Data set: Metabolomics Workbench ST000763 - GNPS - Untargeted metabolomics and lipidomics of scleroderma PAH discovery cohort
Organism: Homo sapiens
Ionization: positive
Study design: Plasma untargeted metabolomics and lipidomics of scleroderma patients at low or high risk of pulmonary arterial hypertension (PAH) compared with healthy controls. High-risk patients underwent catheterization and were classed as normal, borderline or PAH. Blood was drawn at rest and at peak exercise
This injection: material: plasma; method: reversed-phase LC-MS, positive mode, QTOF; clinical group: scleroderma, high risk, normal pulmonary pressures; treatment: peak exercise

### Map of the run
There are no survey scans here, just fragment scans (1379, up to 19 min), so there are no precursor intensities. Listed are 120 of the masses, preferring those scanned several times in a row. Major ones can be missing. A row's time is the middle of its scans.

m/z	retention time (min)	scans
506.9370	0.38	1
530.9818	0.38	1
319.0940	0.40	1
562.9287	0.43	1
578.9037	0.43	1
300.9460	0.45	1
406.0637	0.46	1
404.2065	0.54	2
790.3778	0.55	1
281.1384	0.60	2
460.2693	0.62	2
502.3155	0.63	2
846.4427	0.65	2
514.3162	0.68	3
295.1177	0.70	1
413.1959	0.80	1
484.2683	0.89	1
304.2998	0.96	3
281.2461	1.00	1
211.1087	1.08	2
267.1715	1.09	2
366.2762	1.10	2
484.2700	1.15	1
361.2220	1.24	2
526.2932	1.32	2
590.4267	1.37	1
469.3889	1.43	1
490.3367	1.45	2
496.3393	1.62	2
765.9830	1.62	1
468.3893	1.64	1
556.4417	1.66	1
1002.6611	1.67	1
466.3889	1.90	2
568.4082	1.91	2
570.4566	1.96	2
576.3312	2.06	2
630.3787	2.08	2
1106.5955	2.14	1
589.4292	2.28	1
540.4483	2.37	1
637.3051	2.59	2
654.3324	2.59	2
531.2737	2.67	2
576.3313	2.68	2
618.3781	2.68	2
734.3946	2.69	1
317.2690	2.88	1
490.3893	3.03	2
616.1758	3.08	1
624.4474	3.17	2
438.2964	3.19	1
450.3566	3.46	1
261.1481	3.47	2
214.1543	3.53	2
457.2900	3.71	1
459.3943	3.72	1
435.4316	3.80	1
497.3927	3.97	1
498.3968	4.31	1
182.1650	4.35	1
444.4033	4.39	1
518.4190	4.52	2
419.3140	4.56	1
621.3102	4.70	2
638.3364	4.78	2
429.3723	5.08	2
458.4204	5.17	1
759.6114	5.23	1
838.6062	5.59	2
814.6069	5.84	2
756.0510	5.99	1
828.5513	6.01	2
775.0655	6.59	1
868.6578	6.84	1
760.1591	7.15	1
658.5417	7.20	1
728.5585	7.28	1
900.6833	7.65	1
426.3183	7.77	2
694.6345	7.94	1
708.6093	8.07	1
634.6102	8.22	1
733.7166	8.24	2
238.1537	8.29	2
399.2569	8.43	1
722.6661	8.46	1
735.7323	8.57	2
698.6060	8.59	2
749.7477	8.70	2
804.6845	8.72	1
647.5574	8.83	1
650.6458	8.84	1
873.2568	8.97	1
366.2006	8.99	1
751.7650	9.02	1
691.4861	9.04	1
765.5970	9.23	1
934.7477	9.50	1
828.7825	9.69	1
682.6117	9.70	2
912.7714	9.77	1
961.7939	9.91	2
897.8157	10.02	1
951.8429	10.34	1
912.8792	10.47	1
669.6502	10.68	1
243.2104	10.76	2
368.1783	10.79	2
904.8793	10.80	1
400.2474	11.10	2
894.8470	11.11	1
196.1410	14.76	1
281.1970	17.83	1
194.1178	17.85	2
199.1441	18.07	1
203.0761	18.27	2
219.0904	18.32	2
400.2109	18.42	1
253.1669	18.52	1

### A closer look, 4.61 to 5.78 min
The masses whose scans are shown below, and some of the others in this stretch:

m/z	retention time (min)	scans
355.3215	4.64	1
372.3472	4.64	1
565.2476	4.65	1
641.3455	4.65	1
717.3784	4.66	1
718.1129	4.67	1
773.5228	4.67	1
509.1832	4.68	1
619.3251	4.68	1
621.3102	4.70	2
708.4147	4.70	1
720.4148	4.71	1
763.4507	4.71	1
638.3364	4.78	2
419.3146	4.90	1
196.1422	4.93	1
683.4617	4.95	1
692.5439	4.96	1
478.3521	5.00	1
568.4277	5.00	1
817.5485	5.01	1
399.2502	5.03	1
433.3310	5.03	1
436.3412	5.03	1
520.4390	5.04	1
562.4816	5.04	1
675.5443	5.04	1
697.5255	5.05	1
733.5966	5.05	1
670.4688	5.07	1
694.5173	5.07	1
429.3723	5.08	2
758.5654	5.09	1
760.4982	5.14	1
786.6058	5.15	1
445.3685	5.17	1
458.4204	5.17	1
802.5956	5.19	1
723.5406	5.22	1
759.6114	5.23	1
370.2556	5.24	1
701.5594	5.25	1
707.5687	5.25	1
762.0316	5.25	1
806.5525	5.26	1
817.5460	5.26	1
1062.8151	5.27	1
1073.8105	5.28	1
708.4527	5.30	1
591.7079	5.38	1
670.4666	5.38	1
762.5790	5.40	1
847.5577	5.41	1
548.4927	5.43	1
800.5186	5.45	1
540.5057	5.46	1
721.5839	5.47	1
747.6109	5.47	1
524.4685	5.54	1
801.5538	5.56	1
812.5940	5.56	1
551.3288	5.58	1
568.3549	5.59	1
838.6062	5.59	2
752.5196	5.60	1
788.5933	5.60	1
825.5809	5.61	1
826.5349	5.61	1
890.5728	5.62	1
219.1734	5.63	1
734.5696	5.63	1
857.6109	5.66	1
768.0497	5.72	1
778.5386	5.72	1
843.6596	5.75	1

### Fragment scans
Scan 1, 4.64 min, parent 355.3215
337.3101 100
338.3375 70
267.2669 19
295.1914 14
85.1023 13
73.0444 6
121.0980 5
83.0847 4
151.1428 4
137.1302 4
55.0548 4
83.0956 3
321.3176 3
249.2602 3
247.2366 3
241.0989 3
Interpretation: Ion formula probably C22H43O3+. This scan alone may not settle the call.
Candidates for C22H42O3 [M+H]+, with the chance of each:
  0.15 3-hexyl-4-hydroxy-6-undecyloxan-2-one, CCCCCCCCCCCC1CC(O)C(CCCCCC)C(=O)O1
  0.05 4-oxo-docosanoic acid, CCCCCCCCCCCCCCCCCCC(=O)CCC(=O)O
  0.04 10-oxo-docosanoic acid, CCCCCCCCCCCCC(=O)CCCCCCCCC(=O)O
  0.76 something else
Assigned peaks:
  83.0847 = C6H11+
  267.2669 = C18H35O+ loss of C4H8O2
  337.3101 = C22H41O2+ loss of H2O

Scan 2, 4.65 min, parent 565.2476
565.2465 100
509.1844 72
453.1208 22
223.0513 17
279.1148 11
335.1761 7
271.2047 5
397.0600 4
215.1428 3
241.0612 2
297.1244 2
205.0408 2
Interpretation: Ion formula probably C29H43O7P2+.
Assigned peaks:
  223.0513 = C11H12O3P+
  271.2047 = C19H27O+
  279.1148 = C15H20O3P+
  397.0600 = C17H19O7P2+
  453.1208 = C21H27O7P2+
  509.1844 = C25H35O7P2+ loss of C4H8
  565.2465 = C29H43O7P2+ (precursor)

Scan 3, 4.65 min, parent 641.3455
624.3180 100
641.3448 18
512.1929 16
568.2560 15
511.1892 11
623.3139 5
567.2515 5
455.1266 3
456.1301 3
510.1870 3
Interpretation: Mass differences fit NH3 to 624.3180. Candidate ion formulas, none certain: C39H46N4NaO3+ 0.12. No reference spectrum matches.

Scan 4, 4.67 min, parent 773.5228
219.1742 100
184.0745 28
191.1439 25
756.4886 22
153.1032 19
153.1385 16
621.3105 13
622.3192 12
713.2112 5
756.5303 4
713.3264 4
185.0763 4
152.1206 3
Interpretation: Low-mass fragments fit 153.1385 C9H17N2+, 153.1032 C8H13N2O+. No confident formula. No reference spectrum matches.

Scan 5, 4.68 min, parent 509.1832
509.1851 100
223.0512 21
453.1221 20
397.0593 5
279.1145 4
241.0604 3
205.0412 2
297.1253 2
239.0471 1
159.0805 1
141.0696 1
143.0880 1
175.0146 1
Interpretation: Reads as metal adduct ion.

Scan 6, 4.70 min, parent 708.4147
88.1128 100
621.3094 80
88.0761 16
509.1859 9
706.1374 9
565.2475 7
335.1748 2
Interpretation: Low-mass fragments fit 88.1128 C5H14N+, 88.0761 C4H10NO+. Candidate ion formulas, none certain: C34H62NO14+ 0.12. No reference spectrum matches.

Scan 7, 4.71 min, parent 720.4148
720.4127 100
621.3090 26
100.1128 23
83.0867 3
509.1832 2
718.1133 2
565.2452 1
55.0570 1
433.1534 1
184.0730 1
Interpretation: Low-mass fragments fit 100.1128 C6H14N+. Candidate ion formulas, none certain: C39H62NO9S+ 0.19. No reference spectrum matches.

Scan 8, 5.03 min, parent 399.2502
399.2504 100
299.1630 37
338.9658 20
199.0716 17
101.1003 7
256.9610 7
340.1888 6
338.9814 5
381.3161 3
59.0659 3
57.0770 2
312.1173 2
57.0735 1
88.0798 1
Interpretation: Ion formula C18H40O7P+; adduct and structure open. This scan alone may not settle the call.

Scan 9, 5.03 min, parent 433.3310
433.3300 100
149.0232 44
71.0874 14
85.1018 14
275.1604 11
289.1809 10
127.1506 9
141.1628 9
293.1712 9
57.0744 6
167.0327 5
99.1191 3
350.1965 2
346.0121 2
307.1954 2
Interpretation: Ion formula C27H45O4+; adduct and structure open. This scan alone may not settle the call.
Assigned peaks:
  85.1018 = C6H13+
  149.0232 = C8H5O3+
  289.1809 = C18H25O3+
  433.3300 = C27H45O4+ (precursor)

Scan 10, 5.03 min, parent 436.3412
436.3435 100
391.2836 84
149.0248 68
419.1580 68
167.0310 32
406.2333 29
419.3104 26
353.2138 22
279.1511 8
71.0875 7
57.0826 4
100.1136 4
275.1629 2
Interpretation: Ion formula probably C26H46NO4+.

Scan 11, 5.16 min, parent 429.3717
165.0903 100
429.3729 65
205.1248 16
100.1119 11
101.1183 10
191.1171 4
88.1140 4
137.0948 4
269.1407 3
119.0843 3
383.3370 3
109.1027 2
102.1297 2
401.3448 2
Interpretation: Ion formula C29H49O2+; adduct and structure open. This scan alone may not settle the call.
Assigned peaks:
  165.0903 = C10H13O2+
  429.3729 = C29H49O2+ (precursor)

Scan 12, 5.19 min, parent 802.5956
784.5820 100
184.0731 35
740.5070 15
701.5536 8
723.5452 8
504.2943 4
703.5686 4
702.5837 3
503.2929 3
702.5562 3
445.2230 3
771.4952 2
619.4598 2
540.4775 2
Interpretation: Ion formula probably C44H85NO9P+. This scan alone may not settle the call.
Assigned peaks:
  184.0731 = C5H15NO4P+
  784.5820 = C44H83NO8P+ loss of H2O

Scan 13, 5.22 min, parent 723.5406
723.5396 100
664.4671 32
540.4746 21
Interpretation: Tentatively the lipid SM 34:2;O2 (C39H77N2O6P, [M+Na]+).
Assigned peaks:
  664.4671 = C36H68NNaO6P+ loss of C3H9N
  723.5396 = C39H77N2NaO6P+ (precursor)

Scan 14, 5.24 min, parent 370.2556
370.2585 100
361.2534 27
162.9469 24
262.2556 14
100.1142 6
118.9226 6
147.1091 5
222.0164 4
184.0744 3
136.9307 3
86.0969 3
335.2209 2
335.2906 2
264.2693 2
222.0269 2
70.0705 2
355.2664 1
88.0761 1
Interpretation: Low-mass fragments fit 88.0761 C4H10NO+, 86.0969 C5H12N+. No confident formula. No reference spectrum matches.

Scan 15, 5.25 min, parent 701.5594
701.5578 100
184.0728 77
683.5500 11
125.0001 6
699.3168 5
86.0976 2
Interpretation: Elutes with scan 13, and the two masses fit one molecule, C39H77N2O6P, as [M+Na]+ there and [M+H]+ here. [M+H]+ of SM 34:2;O2, C39H77N2O6P (rule-based lipid annotation).
Assigned peaks:
  125.0001 = C2H6O4P+
  184.0728 = C5H15NO4P+
  683.5500 = C39H76N2O5P+ loss of H2O
  701.5578 = C39H78N2O6P+ (precursor)

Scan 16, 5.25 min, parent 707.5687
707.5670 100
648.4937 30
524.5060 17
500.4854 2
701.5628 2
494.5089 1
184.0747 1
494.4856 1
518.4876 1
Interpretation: Mass differences fit C3H9N to 648.4937. Candidate ion formulas, none certain: C38H80N2O7P+ 0.22. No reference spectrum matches.

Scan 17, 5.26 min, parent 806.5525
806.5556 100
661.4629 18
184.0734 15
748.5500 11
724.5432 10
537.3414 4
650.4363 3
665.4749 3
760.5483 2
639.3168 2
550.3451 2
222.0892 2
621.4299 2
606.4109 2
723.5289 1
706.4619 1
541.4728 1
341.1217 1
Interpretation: Ion formula probably C42H81NO11P+.
Assigned peaks:
  184.0734 = C5H15NO4P+
  222.0892 = C8H17NO4P+
  341.1217 = C16H21O8+
  541.4728 = C33H66O3P+
  606.4109 = C31H61NO8P+
  650.4363 = C33H65NO9P+
  665.4749 = C35H70O9P+
  706.4619 = C36H69NO10P+
  748.5500 = C40H79NO9P+ loss of C2H2O2
  760.5483 = C41H79NO9P+ loss of CH2O2
  806.5556 = C42H81NO11P+ (precursor)

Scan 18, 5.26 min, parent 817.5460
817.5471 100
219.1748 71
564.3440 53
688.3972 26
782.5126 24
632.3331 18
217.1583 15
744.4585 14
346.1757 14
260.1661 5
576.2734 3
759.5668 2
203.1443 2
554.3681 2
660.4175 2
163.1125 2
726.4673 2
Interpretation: Likely formula C48H69N3O7 ([M+NH4]+, ion C48H73N4O7+). Likely class: Benzene and substituted derivatives.
Candidates for C48H69N3O7 [M+NH4]+, with the chance of each:
  0.12 CC(C)(C)c1cc(Cn2c(=O)n(Cc3cc(C(C)(C)C)c(O)c(C(C)(C)C)c3)c(=O)n(C(O)c3cc(C(C)(C)C)c(O)c(C(C)(C)C)c3)c2=O)cc(C(C)(C)C)c1O (in silico)
  0.04 CC(C)(C)c1cc(Cn2c(=O)n(Cc3cc(C(C)(C)C)c(O)c(C(C)(C)C)c3)c(=O)n(Cc3cc(C(C)(C)C)c(O)c(C(C)(C)CO)c3)c2=O)cc(C(C)(C)C)c1O (in silico)
  0.84 something else
Assigned peaks:
  217.1583 = C15H21O+
  219.1748 = C15H23O+
  260.1661 = C16H22NO2+
  346.1757 = C18H24N3O4+
  564.3440 = C33H46N3O5+
  576.2734 = C32H38N3O7+
  632.3331 = C36H46N3O7+
  688.3972 = C40H54N3O7+
  744.4585 = C44H62N3O7+ loss of C4H11N
  782.5126 = C48H68N3O6+ loss of H2O + NH3
  817.5471 = C48H73N4O7+ (precursor)

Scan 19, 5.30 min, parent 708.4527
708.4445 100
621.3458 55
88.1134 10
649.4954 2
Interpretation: Candidate ion formulas, none certain: C35H66NO13+ 0.20. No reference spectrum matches.

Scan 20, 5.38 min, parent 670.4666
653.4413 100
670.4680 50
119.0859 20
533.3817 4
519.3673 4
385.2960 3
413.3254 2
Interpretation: Likely formula C40H60O7 ([M+NH4]+, ion C40H64NO7+).
Assigned peaks:
  119.0859 = C9H11+
  533.3817 = C32H53O6+
  653.4413 = C40H61O7+ loss of NH3
  670.4680 = C40H64NO7+ (precursor)

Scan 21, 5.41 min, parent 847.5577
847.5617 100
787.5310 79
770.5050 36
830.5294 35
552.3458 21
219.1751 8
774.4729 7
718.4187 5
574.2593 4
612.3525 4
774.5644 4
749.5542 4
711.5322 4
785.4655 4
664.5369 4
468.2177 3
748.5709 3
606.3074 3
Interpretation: Ion formula probably C45H81N2NaO9P+. Another ion of the same compound would help confirm this.

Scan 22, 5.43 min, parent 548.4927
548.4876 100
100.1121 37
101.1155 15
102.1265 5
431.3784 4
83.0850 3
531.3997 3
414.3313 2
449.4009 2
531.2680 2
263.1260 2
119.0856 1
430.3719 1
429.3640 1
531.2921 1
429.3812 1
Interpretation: Low-mass fragments fit 100.1121 C6H14N+, 83.0850 C6H11+. No confident formula. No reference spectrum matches.

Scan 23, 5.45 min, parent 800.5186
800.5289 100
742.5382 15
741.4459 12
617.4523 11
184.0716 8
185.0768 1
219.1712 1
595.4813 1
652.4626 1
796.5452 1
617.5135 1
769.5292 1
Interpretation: Ion formula probably C44H76NNaO8P+. Likely class: Glycerophospholipids.
Assigned peaks:
  219.1712 = C13H24NaO+
  595.4813 = C34H69NaO4P+
  741.4459 = C41H67NaO8P+ loss of C3H9N
  800.5289 = C44H76NNaO8P+ (precursor)

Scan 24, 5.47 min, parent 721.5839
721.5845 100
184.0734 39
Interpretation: Likely formula C39H81N2O7P ([M+H]+, ion C39H82N2O7P+).
Assigned peaks:
  184.0734 = C5H15NO4P+
  721.5845 = C39H82N2O7P+ (precursor)

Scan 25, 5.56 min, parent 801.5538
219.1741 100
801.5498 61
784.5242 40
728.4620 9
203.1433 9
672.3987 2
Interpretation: [M+NH4]+ of C48H69N3O6; best candidate, uncertain: Irganox 3114, CC(C)(C)c1cc(Cn2c(=O)n(Cc3cc(C(C)(C)C)c(O)c(C(C)(C)C)c3)c(=O)n(Cc3cc(C(C)(C)C)c(O)c(C(C)(C)C)c3)c2=O)cc(C(C)(C)C)c1O. Likely class: Benzene and substituted derivatives.
Candidates for C48H69N3O6 [M+NH4]+, with the chance of each:
  0.66 Irganox 3114, CC(C)(C)c1cc(Cn2c(=O)n(Cc3cc(C(C)(C)C)c(O)c(C(C)(C)C)c3)c(=O)n(Cc3cc(C(C)(C)C)c(O)c(C(C)(C)C)c3)c2=O)cc(C(C)(C)C)c1O
  0.34 something else
Assigned peaks:
  203.1433 = C14H19O+
  219.1741 = C15H23O+
  728.4620 = C44H62N3O6+ loss of C4H11N
  784.5242 = C48H70N3O6+ loss of NH3
  801.5498 = C48H73N4O6+ (precursor)

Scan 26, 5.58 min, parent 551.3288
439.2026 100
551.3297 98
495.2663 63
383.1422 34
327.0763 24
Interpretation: [M+H]+ of C34H47O4P; best candidate, uncertain: bis(2,4-ditert-butylphenyl) phenyl phosphate, CC(C)(C)c1ccc(OP(=O)(Oc2ccccc2)Oc2ccc(C(C)(C)C)cc2C(C)(C)C)c(C(C)(C)C)c1. Likely class: Organic phosphoric acids and derivatives.
Candidates for C34H47O4P [M+H]+, with the chance of each:
  0.55 bis(2,4-ditert-butylphenyl) phenyl phosphate, CC(C)(C)c1ccc(OP(=O)(Oc2ccccc2)Oc2ccc(C(C)(C)C)cc2C(C)(C)C)c(C(C)(C)C)c1
  0.45 something else
Assigned peaks:
  327.0763 = C18H16O4P+
  383.1422 = C22H24O4P+
  439.2026 = C26H32O4P+
  495.2663 = C30H40O4P+ loss of C4H8
  551.3297 = C34H48O4P+ (precursor)

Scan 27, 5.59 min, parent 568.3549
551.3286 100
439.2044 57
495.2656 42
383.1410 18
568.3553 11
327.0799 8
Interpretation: Comes out with scan 26, and the two masses fit one molecule, C34H47O4P, as [M+H]+ there and [M+NH4]+ here. The ion is then C34H51NO4P+.
Candidates for C34H47O4P [M+NH4]+, with the chance of each:
  0.22 bis(2,4-ditert-butylphenyl) phenyl phosphate, CC(C)(C)c1ccc(OP(=O)(Oc2ccccc2)Oc2ccc(C(C)(C)C)cc2C(C)(C)C)c(C(C)(C)C)c1
  0.12 CC(C)(C)c1ccc(OP(=O)(Oc2ccc(C(C)(C)C)cc2)Oc2ccc(C(C)(C)C)cc2C(C)(C)C)cc1 (in silico)
  0.66 something else
Assigned peaks:
  327.0799 = C18H16O4P+
  383.1410 = C22H24O4P+
  439.2044 = C26H32O4P+
  495.2656 = C30H40O4P+ loss of C4H11N
  551.3286 = C34H48O4P+ loss of NH3
  568.3553 = C34H51NO4P+ (precursor)

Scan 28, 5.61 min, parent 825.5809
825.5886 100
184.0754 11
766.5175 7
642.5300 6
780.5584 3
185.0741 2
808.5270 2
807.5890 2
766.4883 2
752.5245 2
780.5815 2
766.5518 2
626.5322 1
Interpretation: Ion formula probably C47H83N2NaO6P+. Likely class: Sphingolipids.
Assigned peaks:
  184.0754 = C12H10NO+
  752.5245 = C43H74N2NaO5P+•
  766.5175 = C44H74NNaO6P+ loss of C3H9N
  780.5584 = C45H78N2NaO5P+•
  825.5886 = C47H83N2NaO6P+ (precursor)

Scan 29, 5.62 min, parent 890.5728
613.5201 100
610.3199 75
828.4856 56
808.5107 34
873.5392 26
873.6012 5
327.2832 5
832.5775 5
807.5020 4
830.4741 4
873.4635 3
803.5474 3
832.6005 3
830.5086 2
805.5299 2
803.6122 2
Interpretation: Ion formula probably C46H85NO13P+. Another ion of the same compound would help confirm this.

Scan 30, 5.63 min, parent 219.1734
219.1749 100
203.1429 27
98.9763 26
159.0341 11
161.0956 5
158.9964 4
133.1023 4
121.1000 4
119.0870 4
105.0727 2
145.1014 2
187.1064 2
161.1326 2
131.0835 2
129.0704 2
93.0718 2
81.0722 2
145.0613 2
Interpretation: Low-mass fragments fit 161.1326 C12H17+, 145.1014 C11H13+. No confident formula. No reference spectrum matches.

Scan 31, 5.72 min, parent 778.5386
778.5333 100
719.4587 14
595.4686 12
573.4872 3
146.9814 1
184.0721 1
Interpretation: Ion formula probably C42H78NNaO8P+. Likely class: Glycerophospholipids.
Assigned peaks:
  146.9814 = C2H5NaO4P+
  719.4587 = C39H69NaO8P+ loss of C3H9N
  778.5333 = C42H78NNaO8P+ (precursor)

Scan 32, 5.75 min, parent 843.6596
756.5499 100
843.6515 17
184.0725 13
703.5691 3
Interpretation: Likely formula C47H88NO8P ([M+NH4]+, ion C47H92N2O8P+).
Assigned peaks:
  184.0725 = C5H15NO4P+
  756.5499 = C42H79NO8P+ loss of C5H13N
  843.6515 = C47H92N2O8P+ (precursor)

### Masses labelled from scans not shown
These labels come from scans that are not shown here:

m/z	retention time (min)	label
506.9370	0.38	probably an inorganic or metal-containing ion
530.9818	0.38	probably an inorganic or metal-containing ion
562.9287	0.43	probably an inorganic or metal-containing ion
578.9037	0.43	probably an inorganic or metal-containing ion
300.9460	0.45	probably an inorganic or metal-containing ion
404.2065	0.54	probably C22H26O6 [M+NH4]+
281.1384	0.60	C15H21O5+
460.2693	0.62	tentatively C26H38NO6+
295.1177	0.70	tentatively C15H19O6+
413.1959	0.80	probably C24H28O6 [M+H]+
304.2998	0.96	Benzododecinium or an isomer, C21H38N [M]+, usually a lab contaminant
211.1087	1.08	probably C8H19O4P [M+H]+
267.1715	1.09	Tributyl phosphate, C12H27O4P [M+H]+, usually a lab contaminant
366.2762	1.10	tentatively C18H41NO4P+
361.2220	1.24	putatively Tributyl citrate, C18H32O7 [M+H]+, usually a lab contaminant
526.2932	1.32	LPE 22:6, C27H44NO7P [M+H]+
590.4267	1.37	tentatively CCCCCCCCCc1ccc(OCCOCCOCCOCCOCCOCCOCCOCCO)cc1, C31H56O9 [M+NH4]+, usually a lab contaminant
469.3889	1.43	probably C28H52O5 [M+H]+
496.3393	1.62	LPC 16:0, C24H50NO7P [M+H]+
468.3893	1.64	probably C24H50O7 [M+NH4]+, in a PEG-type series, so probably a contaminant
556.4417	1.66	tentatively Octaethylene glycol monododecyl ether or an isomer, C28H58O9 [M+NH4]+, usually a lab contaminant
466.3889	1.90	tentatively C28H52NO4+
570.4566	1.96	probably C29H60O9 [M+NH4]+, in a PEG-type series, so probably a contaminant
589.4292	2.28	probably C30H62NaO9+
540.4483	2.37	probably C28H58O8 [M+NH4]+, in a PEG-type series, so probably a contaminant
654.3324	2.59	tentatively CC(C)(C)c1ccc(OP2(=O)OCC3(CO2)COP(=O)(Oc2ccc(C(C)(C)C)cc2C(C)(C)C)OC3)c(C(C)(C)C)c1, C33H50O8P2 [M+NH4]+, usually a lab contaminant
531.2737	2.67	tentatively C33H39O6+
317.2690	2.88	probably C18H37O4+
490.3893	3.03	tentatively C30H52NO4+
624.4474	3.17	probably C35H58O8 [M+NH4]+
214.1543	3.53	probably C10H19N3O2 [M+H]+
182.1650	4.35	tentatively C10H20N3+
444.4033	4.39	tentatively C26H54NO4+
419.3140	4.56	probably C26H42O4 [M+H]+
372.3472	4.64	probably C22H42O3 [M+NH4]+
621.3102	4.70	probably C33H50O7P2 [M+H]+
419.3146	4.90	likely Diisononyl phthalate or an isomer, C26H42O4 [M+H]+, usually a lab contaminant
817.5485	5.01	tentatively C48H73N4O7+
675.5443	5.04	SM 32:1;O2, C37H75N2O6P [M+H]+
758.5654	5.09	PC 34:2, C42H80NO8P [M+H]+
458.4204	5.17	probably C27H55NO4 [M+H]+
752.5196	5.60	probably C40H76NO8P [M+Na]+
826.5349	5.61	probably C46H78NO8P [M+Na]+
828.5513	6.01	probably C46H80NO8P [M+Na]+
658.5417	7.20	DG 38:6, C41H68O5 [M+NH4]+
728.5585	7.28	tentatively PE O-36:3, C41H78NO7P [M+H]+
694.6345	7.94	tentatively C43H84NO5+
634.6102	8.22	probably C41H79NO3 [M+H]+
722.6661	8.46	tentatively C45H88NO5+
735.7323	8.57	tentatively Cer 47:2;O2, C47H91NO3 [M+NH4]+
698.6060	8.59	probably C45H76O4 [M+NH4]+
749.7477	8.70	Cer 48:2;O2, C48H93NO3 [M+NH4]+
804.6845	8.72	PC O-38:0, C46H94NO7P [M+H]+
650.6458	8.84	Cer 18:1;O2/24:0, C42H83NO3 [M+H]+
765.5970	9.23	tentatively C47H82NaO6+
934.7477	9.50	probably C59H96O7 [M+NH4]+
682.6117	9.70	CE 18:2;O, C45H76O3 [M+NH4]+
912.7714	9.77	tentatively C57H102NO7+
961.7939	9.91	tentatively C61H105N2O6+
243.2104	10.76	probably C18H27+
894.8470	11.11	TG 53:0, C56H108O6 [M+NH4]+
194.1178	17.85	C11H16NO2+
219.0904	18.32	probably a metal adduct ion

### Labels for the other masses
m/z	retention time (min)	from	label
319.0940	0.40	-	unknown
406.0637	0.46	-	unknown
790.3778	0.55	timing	probably [2M+NH4]+ of the molecule that gives 404.2065 (C22H26O6)
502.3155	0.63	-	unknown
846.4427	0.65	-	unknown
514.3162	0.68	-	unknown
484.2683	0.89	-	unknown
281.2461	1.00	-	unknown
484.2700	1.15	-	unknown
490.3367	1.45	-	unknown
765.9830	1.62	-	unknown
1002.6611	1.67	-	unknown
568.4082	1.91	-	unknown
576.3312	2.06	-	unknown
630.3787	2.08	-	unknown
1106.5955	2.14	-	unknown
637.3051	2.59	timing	probably [M+H]+ of the molecule that gives 654.3324 (C33H50O8P2), usually a lab contaminant
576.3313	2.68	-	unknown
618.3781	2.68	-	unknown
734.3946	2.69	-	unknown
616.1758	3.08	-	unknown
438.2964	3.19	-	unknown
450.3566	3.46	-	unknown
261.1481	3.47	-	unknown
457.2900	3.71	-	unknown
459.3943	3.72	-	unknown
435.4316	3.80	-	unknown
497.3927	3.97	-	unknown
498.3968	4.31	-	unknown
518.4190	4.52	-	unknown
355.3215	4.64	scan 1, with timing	probably [M+H]+ of the molecule that gives 372.3472 (C22H42O3)
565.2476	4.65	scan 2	tentatively C29H43O7P2+
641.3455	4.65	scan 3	unknown
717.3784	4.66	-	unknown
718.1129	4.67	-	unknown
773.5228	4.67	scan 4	unknown
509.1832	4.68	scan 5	probably a metal adduct ion
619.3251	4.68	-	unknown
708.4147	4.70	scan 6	unknown
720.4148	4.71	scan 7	unknown
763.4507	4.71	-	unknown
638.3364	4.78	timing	probably [M+NH4]+ of the molecule that gives 621.3102 (C33H50O7P2)
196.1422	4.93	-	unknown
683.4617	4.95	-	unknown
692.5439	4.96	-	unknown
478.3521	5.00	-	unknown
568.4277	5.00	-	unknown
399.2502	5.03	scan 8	probably C18H40O7P+
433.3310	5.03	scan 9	probably C27H45O4+
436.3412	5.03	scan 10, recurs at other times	tentatively C26H46NO4+ (perhaps background, or a peak's tail)
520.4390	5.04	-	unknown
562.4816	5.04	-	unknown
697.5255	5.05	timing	probably [M+Na]+ of the molecule that gives 675.5443 (SM 32:1;O2)
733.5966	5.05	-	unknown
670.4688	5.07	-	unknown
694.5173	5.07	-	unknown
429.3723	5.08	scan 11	probably C29H49O2+
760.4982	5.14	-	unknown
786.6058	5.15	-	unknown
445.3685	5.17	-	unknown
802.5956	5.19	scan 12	tentatively C44H85NO9P+
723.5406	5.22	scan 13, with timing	probably [M+Na]+ of the molecule that gives 701.5594 (SM 34:2;O2)
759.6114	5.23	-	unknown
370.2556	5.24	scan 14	unknown
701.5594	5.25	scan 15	SM 34:2;O2, C39H77N2O6P [M+H]+
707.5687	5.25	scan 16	unknown
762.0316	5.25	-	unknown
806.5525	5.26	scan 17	tentatively C42H81NO11P+
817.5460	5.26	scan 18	probably C48H69N3O7 [M+NH4]+
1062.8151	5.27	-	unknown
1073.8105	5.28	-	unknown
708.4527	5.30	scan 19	unknown
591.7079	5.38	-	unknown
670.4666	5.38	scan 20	probably C40H60O7 [M+NH4]+
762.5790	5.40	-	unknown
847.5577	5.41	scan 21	tentatively C45H81N2NaO9P+
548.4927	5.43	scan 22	unknown
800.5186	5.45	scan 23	tentatively C44H76NNaO8P+
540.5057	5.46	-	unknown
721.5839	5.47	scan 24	probably C39H81N2O7P [M+H]+
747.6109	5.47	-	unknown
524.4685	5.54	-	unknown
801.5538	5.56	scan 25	tentatively Irganox 3114, C48H69N3O6 [M+NH4]+, usually a lab contaminant
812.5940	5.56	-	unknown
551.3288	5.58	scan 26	tentatively bis(2,4-ditert-butylphenyl) phenyl phosphate, C34H47O4P [M+H]+, usually a lab contaminant
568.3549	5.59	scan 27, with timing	probably [M+NH4]+ of the molecule that gives 551.3288 (tentatively bis(2,4-ditert-butylphenyl) phenyl phosphate), usually a lab contaminant
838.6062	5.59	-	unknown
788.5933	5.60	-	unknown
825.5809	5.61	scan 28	tentatively C47H83N2NaO6P+
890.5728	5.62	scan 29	tentatively C46H85NO13P+
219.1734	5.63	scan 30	unknown
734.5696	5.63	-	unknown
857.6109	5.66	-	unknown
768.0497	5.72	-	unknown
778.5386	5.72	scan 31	tentatively C42H78NNaO8P+
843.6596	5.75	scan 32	probably C47H88NO8P [M+NH4]+
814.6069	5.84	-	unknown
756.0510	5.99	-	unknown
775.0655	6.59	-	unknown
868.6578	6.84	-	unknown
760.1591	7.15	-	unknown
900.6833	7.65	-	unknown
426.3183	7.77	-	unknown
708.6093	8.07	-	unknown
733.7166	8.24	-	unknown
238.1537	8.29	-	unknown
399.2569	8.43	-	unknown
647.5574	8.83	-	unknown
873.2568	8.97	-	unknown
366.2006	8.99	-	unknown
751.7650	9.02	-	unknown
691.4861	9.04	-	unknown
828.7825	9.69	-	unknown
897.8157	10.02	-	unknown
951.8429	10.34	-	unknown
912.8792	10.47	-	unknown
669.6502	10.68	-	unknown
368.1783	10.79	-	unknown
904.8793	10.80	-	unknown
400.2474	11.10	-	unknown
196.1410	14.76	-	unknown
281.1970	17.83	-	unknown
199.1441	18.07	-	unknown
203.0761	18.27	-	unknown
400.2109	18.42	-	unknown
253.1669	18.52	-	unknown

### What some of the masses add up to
- At 0.54 min, 2 masses probably come from one molecule, C22H26O6: 404.2065 [M+NH4]+ and 790.3778 [2M+NH4]+.
- At 2.59 min, 2 masses probably come from one molecule, tentatively CC(C)(C)c1ccc(OP2(=O)OCC3(CO2)COP(=O)(Oc2ccc(C(C)(C)C)cc2C(C)(C)C)OC3)c(C(C)(C)C)c1 (C33H50O8P2), usually a lab contaminant: 654.3324 [M+NH4]+ and 637.3051 [M+H]+.
- At 4.64 min, 2 masses probably come from one molecule, C22H42O3: 372.3472 [M+NH4]+ and 355.3215 [M+H]+.
- At 4.70 min, 2 masses probably come from one molecule, C33H50O7P2: 621.3102 [M+H]+ and 638.3364 [M+NH4]+.
- At 5.04 min, 2 masses probably come from one molecule, SM 32:1;O2 (C37H75N2O6P): 675.5443 [M+H]+ and 697.5255 [M+Na]+.
- At 5.25 min, 2 masses probably come from one molecule, SM 34:2;O2 (C39H77N2O6P): 701.5594 [M+H]+ and 723.5406 [M+Na]+.
- At 5.58 min, 2 masses probably come from one molecule, tentatively bis(2,4-ditert-butylphenyl) phenyl phosphate (C34H47O4P), usually a lab contaminant: 551.3288 [M+H]+ and 568.3549 [M+NH4]+.